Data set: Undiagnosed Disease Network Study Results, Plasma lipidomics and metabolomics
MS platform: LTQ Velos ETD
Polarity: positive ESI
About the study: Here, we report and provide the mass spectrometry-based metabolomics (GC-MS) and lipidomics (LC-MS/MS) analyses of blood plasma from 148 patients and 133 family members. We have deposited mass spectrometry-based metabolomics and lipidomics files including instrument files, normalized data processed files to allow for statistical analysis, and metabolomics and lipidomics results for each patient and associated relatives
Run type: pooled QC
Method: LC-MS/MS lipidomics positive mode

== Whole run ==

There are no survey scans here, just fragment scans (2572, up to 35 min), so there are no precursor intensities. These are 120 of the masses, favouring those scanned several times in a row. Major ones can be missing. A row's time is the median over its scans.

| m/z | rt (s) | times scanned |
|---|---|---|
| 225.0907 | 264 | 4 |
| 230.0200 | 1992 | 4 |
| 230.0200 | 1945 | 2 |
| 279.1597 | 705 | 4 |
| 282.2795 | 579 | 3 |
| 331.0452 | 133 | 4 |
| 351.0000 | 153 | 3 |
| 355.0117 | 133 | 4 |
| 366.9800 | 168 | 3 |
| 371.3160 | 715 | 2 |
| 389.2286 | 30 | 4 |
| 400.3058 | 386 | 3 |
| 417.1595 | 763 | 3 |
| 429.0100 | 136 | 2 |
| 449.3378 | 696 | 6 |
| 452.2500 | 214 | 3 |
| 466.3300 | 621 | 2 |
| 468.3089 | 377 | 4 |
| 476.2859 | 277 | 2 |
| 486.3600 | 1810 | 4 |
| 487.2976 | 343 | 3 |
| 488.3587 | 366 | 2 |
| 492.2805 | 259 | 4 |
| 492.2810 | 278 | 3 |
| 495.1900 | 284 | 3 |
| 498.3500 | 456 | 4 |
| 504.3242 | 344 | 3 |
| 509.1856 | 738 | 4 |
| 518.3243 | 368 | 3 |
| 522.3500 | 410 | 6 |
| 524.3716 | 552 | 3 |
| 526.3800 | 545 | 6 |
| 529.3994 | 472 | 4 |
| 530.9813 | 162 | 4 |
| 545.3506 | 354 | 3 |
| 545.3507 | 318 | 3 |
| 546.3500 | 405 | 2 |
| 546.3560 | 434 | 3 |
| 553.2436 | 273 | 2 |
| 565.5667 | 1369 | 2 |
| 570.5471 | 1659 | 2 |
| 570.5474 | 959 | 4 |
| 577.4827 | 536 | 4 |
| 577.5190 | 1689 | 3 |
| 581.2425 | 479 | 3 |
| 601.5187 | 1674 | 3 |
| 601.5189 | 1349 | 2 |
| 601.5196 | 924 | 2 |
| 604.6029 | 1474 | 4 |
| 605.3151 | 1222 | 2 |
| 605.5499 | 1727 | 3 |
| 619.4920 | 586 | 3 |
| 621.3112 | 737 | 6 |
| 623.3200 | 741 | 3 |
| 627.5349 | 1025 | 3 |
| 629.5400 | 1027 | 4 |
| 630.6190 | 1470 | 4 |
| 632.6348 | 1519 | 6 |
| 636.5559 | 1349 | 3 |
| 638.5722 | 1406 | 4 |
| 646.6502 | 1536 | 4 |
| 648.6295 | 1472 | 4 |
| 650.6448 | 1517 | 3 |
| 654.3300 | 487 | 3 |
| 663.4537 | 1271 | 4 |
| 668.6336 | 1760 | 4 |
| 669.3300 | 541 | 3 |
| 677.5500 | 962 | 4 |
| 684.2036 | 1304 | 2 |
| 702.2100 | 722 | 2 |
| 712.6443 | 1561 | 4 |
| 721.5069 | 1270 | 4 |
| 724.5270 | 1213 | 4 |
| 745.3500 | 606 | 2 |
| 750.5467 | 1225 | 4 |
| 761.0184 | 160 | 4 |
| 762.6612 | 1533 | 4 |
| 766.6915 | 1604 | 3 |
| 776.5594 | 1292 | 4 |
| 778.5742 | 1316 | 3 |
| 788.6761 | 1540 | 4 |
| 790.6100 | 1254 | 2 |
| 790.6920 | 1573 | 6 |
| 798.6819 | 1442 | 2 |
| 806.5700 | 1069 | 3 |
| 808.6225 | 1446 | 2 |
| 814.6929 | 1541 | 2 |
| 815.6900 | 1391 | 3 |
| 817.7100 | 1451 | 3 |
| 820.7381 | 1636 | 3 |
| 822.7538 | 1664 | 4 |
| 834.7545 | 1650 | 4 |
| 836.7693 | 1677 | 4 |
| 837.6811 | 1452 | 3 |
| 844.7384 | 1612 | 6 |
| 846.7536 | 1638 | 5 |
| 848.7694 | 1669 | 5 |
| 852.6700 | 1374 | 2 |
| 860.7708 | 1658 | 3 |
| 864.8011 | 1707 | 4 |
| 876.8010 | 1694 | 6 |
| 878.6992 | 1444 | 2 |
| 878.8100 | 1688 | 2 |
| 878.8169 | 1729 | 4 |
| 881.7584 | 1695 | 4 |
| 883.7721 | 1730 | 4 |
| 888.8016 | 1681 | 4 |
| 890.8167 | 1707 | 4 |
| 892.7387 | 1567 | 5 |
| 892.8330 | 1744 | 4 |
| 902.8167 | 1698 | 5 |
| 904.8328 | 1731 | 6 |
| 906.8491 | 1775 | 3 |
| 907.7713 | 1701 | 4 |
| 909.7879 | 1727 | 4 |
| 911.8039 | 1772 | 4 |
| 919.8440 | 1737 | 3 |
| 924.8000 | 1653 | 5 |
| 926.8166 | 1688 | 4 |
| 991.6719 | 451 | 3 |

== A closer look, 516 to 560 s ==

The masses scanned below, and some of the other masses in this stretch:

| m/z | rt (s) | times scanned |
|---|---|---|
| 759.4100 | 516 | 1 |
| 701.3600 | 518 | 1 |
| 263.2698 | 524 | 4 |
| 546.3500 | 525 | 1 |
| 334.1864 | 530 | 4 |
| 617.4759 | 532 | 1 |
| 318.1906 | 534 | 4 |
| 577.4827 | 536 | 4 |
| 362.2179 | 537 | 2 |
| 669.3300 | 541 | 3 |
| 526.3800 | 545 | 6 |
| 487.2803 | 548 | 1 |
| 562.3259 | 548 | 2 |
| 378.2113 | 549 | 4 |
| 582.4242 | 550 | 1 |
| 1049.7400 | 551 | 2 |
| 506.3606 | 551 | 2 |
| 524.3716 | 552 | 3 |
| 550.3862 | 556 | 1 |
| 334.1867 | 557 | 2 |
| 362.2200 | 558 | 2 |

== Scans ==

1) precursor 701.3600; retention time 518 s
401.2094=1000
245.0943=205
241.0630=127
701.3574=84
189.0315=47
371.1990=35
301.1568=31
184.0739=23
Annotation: Best ion formula, uncertain: C35H59O10P2+.
Peak formulas, by exact mass: m/z 701.3574 C35H59O10P2+ (precursor); m/z 401.2094 C20H34O6P+; m/z 245.0943 C11H18O4P+; m/z 241.0630 C11H14O4P+; m/z 189.0315 C7H10O4P+

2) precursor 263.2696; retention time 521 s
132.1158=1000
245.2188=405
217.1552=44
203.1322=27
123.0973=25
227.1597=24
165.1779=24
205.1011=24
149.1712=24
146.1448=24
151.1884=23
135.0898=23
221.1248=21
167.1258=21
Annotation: Best ion formula, uncertain: C14H35N2O2+. This scan alone may not settle the call.

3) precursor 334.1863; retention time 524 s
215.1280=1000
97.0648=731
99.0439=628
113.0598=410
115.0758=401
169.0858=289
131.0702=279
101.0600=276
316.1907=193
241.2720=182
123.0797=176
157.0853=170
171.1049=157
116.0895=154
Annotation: Best ion formula, uncertain: C15H28NO7+. The call may need more than this one scan.
Peak formulas, by exact mass: m/z 215.1280 C11H19O4+; m/z 171.1049 C12H13N+•; m/z 169.0858 C9H13O3+; m/z 157.0853 C8H13O3+; m/z 131.0702 C6H11O3+; m/z 123.0797 C8H11O+; m/z 115.0758 C6H11O2+; m/z 113.0598 C6H9O2+; m/z 101.0600 C5H9O2+; m/z 99.0439 C5H7O2+; m/z 97.0648 C6H9O+

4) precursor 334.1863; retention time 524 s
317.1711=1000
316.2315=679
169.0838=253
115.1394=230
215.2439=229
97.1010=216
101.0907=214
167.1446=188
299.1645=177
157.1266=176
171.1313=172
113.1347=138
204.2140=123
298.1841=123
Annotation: Small ions: 97.1010 C7H13+.

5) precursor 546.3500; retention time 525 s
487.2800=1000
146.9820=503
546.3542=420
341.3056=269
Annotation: Likely the lipid LPC 18:0 (C26H54NO7P, [M+Na]+).
Peak formulas, by exact mass: m/z 546.3542 C26H54NNaO7P+ (precursor); m/z 487.2800 C23H45NaO7P+; m/z 341.3056 C21H41O3+; m/z 146.9820 C2H5NaO4P+

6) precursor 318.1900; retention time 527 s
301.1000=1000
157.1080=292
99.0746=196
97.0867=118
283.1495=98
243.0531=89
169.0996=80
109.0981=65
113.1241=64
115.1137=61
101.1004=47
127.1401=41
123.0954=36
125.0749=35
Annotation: Composition C15H28NO6+; not identified further. This scan alone may not settle the call. Some main peaks are unassigned, so the spectrum may be mixed.

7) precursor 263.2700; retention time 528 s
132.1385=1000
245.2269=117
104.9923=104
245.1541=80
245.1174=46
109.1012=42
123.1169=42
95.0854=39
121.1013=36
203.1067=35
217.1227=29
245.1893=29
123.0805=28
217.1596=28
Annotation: Best ion formula, uncertain: C14H35N2O2+.
Peak formulas, by exact mass: m/z 132.1385 C7H18NO+; m/z 123.1169 C9H15+; m/z 109.1012 C8H13+

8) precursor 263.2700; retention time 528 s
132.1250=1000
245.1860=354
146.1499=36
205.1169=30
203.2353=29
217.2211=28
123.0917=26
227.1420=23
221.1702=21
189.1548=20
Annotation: Best ion formula, uncertain: C14H35N2O2+. This scan alone may not settle the call.

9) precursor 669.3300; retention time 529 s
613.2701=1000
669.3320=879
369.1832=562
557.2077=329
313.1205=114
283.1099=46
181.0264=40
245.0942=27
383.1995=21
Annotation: Mass differences fit C4H8 to 613.2701. Tentative formulas, best first: C41H46N2NaO5+ 0.45.

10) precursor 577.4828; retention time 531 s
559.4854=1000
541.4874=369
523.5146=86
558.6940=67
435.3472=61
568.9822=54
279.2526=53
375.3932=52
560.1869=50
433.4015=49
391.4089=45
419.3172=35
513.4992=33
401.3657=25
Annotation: Composition C36H65O5+; not identified further. This scan alone may not settle the call.

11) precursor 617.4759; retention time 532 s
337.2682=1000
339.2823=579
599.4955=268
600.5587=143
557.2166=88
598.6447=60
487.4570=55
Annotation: Best ion formula, uncertain: C36H66NaO6+. This scan alone may not settle the call.

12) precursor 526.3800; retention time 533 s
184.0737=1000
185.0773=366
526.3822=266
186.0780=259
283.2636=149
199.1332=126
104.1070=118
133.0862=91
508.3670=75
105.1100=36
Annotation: Composition C26H55NO7P+; not identified further. Likely class: Glycerophospholipids. The selected precursor is its M+2 isotope peak.

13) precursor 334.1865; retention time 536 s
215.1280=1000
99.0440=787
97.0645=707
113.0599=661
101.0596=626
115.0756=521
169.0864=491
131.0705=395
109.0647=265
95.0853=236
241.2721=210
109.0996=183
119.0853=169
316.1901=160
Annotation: Best ion formula, uncertain: C15H28NO7+. The call may need more than this one scan.
Peak formulas, by exact mass: m/z 215.1280 C11H19O4+; m/z 169.0864 C9H13O3+; m/z 131.0705 C6H11O3+; m/z 119.0853 C9H11+; m/z 115.0756 C6H11O2+; m/z 113.0599 C6H9O2+; m/z 109.0647 C7H9O+; m/z 101.0596 C5H9O2+; m/z 99.0440 C5H7O2+; m/z 97.0645 C6H9O+; m/z 95.0853 C7H11+

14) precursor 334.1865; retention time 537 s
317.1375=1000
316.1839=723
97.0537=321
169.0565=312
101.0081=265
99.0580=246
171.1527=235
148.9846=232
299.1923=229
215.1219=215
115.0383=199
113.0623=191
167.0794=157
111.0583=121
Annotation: Not annotated.

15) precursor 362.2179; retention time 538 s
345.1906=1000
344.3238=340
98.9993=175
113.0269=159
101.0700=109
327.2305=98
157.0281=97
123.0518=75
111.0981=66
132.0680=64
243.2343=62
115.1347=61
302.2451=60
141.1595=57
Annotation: Likely formula C17H28O7 ([M+NH4]+, ion C17H32NO7+). This scan alone may not settle the call.
Peak formulas, by exact mass: m/z 345.1906 C17H29O7+

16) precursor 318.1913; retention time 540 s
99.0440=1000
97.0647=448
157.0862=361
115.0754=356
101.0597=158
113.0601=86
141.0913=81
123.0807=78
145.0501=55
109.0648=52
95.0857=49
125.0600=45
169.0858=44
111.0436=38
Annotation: Likely formula C15H24O6 ([M+NH4]+, ion C15H28NO6+).
Chance of each structure for C15H24O6 [M+NH4]+: CC=COC1C(C2COC(C)(C)O2)OC2OC(C)(C)OC21, p=0.11; none of these, p=0.89
Peak formulas, by exact mass: m/z 169.0858 C9H13O3+; m/z 157.0862 C8H13O3+; m/z 145.0501 C6H9O4+; m/z 141.0913 C8H13O2+; m/z 125.0600 C7H9O2+; m/z 123.0807 C8H11O+; m/z 115.0754 C6H11O2+; m/z 113.0601 C6H9O2+; m/z 109.0648 C7H9O+; m/z 101.0597 C5H9O2+; m/z 99.0440 C5H7O2+; m/z 97.0647 C6H9O+; m/z 95.0857 C7H11+

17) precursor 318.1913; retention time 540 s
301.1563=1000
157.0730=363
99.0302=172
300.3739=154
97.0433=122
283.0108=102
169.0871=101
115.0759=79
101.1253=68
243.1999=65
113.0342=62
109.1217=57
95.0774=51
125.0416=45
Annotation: Composition C15H28NO6+; not identified further. This scan alone may not settle the call. Some main peaks are unassigned, so the spectrum may be mixed.

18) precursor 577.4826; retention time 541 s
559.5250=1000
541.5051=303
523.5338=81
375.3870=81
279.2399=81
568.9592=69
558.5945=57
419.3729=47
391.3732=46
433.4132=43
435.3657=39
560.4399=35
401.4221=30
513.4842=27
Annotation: Composition C36H65O5+; not identified further. This scan alone may not settle the call. Some main peaks are unassigned, so the spectrum may be mixed.

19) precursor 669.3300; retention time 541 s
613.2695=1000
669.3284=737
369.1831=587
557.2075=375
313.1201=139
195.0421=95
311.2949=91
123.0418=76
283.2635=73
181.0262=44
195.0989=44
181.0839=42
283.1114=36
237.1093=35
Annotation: Mass differences fit C4H8 to 613.2695. Tentative formulas, best first: C41H46N2NaO5+ 0.24.

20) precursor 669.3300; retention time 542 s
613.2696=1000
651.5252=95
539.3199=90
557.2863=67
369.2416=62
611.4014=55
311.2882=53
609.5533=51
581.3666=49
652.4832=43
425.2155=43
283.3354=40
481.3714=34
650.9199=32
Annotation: Mass differences fit C4H8 to 613.2696. Tentative formulas, best first: C39H49N4O2S2+ 0.10.

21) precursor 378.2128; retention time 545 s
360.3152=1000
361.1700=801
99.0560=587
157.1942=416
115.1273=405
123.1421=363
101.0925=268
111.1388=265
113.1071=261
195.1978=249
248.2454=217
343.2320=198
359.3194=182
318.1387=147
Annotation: Small ions: 113.1071 C6H13N2+, 99.0560 C4H7N2O+.

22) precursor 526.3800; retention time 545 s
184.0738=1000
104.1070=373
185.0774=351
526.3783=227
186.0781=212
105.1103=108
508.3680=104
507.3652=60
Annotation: Best ion formula, uncertain: C26H55NO7P+. The selected precursor is its M+2 isotope peak.

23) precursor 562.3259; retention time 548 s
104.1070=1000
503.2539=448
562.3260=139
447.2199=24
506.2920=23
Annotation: A weak lead: LPC 18:0, C26H54NO7P, [M+K]+.
Peak formulas, by exact mass: m/z 562.3260 C26H54KNO7P+ (precursor); m/z 503.2539 C23H45KO7P+; m/z 104.1070 C5H14NO+

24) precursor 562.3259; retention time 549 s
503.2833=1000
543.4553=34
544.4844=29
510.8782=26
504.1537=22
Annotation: Composition C26H54KNO7P+; not identified further. This scan alone may not settle the call. Some main peaks are unassigned, so the spectrum may be mixed.

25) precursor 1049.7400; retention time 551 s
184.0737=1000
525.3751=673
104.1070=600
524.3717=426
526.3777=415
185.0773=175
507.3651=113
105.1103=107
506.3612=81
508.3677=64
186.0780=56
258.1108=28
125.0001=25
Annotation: Best ion formula, uncertain: C52H109N2O14P2+. The selected precursor is its M+2 isotope peak.

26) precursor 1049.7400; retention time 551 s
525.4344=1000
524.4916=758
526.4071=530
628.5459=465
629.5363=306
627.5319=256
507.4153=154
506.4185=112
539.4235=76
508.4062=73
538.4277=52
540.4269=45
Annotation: Best ion formula, uncertain: C52H109N2O14P2+. The selected precursor is its M+2 isotope peak.

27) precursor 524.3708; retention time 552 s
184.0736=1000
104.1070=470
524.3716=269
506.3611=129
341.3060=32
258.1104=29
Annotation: Comes out with scan 23, and the two masses fit one molecule, C26H54NO7P, as [M+K]+ there and [M+H]+ here. Fragments are those of a lysophosphatidylcholine. Mass fits LPC 18:0, C26H54NO7P, as [M+H]+. Branching and the place of the chain on the backbone are not determined.
Peak formulas, by exact mass: m/z 524.3716 C26H55NO7P+ (precursor); m/z 506.3611 C26H53NO6P+; m/z 184.0736 C5H15NO4P+; m/z 104.1070 C5H14NO+

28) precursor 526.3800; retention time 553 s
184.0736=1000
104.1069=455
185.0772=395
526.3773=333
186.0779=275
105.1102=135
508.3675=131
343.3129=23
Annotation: Best ion formula, uncertain: C26H55NO7P+. The selected precursor is its M+2 isotope peak.

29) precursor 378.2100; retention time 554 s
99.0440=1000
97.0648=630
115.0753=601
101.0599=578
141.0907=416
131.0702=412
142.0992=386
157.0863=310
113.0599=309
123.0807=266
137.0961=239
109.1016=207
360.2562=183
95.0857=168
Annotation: Small ions: 157.0863 C8H13O3+, 137.0961 C9H13O+, 131.0702 C6H11O3+, 123.0807 C8H11O+, 115.0753 C6H11O2+, 113.0599 C6H9O2+, 109.1016 C8H13+, 101.0599 C5H9O2+, 99.0440 C5H7O2+, 97.0648 C6H9O+, 95.0857 C7H11+. Tentative formulas, best first: C21H32NO3S+ 0.46; C15H33NNaO8+ 0.09.

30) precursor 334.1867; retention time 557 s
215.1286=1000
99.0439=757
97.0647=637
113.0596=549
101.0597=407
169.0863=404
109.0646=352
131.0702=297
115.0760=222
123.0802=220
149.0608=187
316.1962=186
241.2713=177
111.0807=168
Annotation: Best ion formula, uncertain: C15H28NO7+. The call may need more than this one scan.
Peak formulas, by exact mass: m/z 215.1286 C11H19O4+; m/z 169.0863 C9H13O3+; m/z 149.0608 C9H9O2+; m/z 131.0702 C6H11O3+; m/z 123.0802 C8H11O+; m/z 115.0760 C6H11O2+; m/z 113.0596 C6H9O2+; m/z 111.0807 C7H11O+; m/z 109.0646 C7H9O+; m/z 101.0597 C5H9O2+; m/z 99.0439 C5H7O2+; m/z 97.0647 C6H9O+

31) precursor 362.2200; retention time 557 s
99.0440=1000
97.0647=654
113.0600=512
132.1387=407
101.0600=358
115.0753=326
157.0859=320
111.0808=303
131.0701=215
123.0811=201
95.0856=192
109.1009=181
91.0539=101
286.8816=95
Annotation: Small ions: 157.0859 C8H13O3+, 132.1387 C7H18NO+, 123.0811 C8H11O+, 115.0753 C6H11O2+, 113.0600 C6H9O2+, 111.0808 C7H11O+, 109.1009 C8H13+, 101.0600 C5H9O2+, 99.0440 C5H7O2+, 97.0647 C6H9O+, 95.0856 C7H11+, 91.0539 C7H7+.

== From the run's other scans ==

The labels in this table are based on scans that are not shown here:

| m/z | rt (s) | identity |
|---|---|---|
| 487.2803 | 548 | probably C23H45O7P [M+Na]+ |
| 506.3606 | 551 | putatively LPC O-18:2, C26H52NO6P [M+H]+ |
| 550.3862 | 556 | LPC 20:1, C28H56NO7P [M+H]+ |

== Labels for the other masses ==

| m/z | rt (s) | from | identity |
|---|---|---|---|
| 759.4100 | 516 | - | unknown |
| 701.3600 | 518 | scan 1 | tentatively C35H59O10P2+ |
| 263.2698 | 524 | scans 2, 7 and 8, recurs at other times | tentatively C14H35N2O2+ (perhaps background, or a peak's tail) |
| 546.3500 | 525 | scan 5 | likely LPC 18:0, C26H54NO7P [M+Na]+ |
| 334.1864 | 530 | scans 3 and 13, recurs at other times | tentatively C15H28NO7+ (perhaps background, or a peak's tail) |
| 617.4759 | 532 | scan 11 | tentatively C36H66NaO6+ |
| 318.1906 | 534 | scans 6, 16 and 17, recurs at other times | probably C15H24O6 [M+NH4]+ (perhaps background, or a peak's tail) |
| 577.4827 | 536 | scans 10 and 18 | probably C36H65O5+ |
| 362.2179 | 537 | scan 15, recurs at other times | probably C17H28O7 [M+NH4]+ (perhaps background, or a peak's tail) |
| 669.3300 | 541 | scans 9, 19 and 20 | unknown |
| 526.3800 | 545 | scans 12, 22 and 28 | perhaps an isotope peak of C26H55NO7P+ |
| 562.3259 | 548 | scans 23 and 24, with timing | probably [M+K]+ of the molecule that gives 524.3716 (LPC 18:0) |
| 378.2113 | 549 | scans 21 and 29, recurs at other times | unknown (perhaps background, or a peak's tail) |
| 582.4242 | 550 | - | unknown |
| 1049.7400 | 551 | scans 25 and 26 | perhaps an isotope peak of C52H109N2O14P2+ |
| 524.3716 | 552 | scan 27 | LPC 18:0, C26H54NO7P [M+H]+ |
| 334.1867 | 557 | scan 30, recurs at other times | tentatively C15H28NO7+ (perhaps background, or a peak's tail) |
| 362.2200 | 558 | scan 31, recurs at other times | unknown (perhaps background, or a peak's tail) |

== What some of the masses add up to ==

- At 552 s, 2 masses probably come from one molecule, LPC 18:0 (C26H54NO7P): 524.3716 [M+H]+ and 562.3259 [M+K]+.